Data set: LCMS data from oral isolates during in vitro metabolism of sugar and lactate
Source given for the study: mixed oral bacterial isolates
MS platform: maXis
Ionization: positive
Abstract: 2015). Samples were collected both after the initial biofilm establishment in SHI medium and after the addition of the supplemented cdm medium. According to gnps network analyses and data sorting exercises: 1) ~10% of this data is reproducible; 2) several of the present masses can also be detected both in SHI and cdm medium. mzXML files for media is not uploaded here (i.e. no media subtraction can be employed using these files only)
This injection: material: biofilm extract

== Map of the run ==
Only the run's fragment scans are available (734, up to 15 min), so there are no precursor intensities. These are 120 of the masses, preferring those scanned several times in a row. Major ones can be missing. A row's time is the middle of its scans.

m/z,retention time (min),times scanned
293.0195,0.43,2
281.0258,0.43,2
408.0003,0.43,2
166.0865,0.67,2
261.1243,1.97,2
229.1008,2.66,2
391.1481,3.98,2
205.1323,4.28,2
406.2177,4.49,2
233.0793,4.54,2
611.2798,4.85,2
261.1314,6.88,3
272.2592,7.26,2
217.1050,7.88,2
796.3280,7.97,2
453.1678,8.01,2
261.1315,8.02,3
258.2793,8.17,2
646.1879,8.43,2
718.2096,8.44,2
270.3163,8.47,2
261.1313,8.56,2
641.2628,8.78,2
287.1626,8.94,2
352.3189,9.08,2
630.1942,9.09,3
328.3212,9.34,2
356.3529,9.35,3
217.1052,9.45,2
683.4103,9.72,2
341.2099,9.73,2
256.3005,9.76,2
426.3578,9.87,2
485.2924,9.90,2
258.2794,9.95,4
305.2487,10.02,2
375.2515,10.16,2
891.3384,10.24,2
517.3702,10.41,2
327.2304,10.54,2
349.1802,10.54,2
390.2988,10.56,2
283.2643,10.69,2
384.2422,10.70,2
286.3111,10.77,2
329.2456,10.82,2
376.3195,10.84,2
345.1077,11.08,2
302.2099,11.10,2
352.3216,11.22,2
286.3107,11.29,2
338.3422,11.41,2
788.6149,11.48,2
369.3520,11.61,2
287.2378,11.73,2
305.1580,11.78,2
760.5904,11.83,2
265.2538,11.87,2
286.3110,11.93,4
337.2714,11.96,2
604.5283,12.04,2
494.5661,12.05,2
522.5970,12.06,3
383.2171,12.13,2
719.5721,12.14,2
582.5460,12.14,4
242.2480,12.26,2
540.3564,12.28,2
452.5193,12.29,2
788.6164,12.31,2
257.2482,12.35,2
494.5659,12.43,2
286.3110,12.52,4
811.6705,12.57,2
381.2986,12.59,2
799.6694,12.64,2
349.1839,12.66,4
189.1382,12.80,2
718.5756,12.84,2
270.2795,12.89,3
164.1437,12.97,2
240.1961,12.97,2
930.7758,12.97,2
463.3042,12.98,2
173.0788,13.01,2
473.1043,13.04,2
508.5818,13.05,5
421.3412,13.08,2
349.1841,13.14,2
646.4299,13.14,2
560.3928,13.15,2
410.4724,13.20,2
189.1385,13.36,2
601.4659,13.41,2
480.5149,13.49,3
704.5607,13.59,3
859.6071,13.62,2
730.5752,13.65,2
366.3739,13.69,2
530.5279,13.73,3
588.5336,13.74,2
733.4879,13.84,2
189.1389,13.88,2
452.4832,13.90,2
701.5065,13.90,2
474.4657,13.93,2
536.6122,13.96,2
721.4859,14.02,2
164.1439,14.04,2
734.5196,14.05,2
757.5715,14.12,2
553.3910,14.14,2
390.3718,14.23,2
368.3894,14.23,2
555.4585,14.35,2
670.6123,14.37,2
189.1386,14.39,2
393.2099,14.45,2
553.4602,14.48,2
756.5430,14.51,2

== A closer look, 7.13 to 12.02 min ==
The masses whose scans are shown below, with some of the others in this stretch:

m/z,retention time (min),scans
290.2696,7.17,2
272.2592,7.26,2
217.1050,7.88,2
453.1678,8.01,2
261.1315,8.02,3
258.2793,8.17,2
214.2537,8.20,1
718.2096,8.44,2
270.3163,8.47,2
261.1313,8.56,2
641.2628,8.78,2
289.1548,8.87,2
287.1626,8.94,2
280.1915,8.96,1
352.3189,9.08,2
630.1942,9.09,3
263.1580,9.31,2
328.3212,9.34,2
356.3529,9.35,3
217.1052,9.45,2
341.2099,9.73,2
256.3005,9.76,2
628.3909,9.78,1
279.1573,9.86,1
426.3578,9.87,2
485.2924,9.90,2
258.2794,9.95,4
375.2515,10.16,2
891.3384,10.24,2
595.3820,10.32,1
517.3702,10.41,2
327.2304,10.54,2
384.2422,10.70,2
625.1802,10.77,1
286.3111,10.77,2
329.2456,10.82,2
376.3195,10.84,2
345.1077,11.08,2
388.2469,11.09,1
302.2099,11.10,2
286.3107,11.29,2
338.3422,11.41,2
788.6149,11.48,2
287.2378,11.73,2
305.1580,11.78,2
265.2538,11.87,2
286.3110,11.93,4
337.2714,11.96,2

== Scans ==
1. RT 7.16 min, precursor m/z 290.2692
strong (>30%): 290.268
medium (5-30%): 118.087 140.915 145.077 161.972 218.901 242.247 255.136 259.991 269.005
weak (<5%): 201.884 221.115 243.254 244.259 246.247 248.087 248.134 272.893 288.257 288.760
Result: Best ion formula, uncertain: C16H36NO3+. This scan alone may not settle the call.

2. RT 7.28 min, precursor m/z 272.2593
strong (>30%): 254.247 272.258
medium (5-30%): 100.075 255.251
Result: Ion C16H34NO2+, likely [M+H]+ of C16H33NO2; structure open. This scan alone may not settle the call.
Fragment ions:
- m/z 272.258 precursor
- m/z 254.247 C16H32NO+ (loss of H2O)
- m/z 100.075 C5H10NO+

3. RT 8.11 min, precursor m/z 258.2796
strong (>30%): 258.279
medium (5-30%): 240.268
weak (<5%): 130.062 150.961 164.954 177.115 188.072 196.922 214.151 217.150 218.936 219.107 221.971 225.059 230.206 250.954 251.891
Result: Best ion formula, uncertain: C16H36NO+. This scan alone may not settle the call.

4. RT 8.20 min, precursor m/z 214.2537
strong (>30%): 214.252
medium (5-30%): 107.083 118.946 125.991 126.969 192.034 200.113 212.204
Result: Best ion formula, uncertain: C14H32N+.

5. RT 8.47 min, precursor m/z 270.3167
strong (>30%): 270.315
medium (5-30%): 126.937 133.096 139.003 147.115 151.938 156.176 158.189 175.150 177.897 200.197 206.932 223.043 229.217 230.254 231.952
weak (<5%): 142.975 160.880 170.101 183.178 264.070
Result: Best ion formula, uncertain: C18H40N+.

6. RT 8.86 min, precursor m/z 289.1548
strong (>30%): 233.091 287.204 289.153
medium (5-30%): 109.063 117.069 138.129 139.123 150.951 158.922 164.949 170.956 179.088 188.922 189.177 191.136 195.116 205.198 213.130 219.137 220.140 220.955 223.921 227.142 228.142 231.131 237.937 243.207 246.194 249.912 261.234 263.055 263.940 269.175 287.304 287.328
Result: Best ion formula, uncertain: C12H27NaO4P+. This scan alone may not settle the call. Some main peaks are unassigned, so the spectrum may be mixed.

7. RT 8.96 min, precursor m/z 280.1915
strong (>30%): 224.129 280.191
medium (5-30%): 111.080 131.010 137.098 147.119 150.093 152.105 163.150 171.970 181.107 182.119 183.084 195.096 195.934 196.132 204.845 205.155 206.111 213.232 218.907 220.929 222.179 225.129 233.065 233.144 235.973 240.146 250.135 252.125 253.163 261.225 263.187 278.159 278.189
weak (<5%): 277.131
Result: Ion C16H26NO3+, likely [M+H]+ of C16H25NO3; structure open.

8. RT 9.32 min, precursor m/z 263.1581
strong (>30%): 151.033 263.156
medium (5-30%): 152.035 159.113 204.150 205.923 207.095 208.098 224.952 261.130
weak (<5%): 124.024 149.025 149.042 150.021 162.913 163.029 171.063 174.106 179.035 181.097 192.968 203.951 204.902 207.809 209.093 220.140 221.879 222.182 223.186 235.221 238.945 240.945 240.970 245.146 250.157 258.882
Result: Best ion formula, uncertain: C15H23N2S+. This scan alone may not settle the call.

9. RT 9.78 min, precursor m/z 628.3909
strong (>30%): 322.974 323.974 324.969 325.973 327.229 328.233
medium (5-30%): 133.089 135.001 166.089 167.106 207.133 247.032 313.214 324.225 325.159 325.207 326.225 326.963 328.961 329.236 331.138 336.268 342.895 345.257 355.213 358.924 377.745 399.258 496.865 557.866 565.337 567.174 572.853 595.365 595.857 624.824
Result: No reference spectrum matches. Tentative formulas, best first: C33H60NO6P2+, score 0.08.

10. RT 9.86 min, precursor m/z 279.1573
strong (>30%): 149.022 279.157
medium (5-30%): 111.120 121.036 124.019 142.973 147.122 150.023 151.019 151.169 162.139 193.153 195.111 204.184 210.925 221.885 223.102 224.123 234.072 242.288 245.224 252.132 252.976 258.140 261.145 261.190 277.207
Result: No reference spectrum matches. Tentative formulas, best first: C10H24N4O3P+, score 0.09.

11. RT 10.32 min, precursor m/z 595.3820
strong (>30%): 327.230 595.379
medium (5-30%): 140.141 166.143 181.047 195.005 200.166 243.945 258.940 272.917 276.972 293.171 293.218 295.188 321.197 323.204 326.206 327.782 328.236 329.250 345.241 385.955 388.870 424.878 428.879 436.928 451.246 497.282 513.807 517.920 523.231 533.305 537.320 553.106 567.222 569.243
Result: [M+Na]+ of C31H56O9; best candidate, uncertain: CCCCCCCCCc1ccc(OCCOCCOCCOCCOCCOCCOCCOCCO)cc1. Another ion of the same compound would help confirm this.
Fragment ions:
- m/z 595.379 precursor
- m/z 345.241 C20H34NaO3+
- m/z 323.204 C15H31O7+

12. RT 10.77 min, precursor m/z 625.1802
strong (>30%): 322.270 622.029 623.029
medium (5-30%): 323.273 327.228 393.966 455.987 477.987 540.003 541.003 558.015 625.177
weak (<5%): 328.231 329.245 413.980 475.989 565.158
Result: The ion is C28H33O16+. Some main peaks are unassigned, so the spectrum may be mixed.

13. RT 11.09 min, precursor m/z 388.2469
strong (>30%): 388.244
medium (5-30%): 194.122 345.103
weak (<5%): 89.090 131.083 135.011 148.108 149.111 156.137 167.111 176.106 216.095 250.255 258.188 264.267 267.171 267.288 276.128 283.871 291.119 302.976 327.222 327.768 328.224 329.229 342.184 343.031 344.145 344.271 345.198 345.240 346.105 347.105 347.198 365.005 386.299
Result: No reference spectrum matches. Formula: undetermined. Precursor loses HNCO to 345.240, C2H4O2 to 328.224.

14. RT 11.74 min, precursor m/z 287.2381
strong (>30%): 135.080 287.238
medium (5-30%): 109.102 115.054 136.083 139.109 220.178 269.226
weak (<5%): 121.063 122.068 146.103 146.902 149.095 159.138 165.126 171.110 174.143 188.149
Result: Ion C20H31O+, likely [M+H]+ of C20H30O; structure open.
Fragment ions:
- m/z 287.238 precursor
- m/z 269.226 C20H29+ (loss of H2O)
- m/z 165.126 C11H17O+
- m/z 149.095 C10H13O+
- m/z 135.080 C9H11O+
- m/z 121.063 C8H9O+
- m/z 115.054 C9H7+
- m/z 109.102 C8H13+

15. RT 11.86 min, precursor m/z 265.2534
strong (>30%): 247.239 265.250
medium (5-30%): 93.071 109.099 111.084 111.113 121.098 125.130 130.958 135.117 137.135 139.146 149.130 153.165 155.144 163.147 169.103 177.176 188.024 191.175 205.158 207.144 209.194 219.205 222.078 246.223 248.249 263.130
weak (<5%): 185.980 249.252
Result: The ion is C18H33O+.

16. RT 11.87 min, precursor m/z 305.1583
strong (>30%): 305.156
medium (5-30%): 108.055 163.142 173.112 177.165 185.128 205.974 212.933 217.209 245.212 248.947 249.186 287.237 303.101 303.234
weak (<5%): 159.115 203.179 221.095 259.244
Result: Best ion formula, uncertain: C12H26NaO7+. This spectrum alone may not be enough to confirm it.

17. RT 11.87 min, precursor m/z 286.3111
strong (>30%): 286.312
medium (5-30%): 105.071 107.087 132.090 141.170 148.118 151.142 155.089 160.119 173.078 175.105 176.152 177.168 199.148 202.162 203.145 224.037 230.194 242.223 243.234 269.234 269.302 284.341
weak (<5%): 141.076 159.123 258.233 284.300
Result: Best ion formula, uncertain: C18H40NO+. This scan alone may not settle the call.

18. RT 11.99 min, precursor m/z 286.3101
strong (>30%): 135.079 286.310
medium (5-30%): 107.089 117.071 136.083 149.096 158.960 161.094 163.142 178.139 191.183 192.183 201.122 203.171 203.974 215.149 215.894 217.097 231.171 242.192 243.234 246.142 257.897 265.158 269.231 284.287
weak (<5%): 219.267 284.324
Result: Best ion formula, uncertain: C18H40NO+. This scan alone may not settle the call.

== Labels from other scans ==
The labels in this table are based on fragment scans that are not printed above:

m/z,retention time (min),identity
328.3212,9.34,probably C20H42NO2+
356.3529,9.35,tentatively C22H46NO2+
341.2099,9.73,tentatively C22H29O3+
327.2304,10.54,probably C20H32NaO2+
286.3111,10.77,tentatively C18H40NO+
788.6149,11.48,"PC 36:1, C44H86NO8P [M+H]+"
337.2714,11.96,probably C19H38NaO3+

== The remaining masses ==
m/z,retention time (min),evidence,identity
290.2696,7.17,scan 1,tentatively C16H36NO3+
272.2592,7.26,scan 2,probably C16H33NO2 [M+H]+
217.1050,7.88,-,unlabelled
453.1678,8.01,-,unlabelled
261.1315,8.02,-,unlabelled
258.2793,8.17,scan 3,tentatively C16H36NO+
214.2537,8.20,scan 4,tentatively C14H32N+
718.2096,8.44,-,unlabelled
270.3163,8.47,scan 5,tentatively C18H40N+
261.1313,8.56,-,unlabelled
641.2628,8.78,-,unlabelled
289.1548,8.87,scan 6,tentatively C12H27NaO4P+ (the spectrum may be mixed)
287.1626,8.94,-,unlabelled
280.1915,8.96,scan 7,probably C16H25NO3 [M+H]+
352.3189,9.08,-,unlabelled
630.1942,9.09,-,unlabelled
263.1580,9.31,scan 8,tentatively C15H23N2S+
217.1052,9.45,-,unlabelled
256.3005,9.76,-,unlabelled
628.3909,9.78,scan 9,unlabelled
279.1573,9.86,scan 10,unlabelled
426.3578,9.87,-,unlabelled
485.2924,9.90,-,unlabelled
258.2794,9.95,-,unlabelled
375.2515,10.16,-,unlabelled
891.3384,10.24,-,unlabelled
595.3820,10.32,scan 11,"tentatively CCCCCCCCCc1ccc(OCCOCCOCCOCCOCCOCCOCCOCCO)cc1, C31H56O9 [M+Na]+, usually a lab contaminant"
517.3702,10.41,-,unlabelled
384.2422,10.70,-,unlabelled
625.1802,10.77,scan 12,probably C28H33O16+ (the spectrum may be mixed)
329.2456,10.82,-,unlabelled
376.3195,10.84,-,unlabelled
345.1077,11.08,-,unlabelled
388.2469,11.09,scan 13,unlabelled
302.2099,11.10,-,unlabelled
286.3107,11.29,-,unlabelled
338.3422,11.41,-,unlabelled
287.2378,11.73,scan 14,probably C20H30O [M+H]+
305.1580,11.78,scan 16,tentatively C12H26NaO7+
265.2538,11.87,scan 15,probably C18H33O+
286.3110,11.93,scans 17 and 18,tentatively C18H40NO+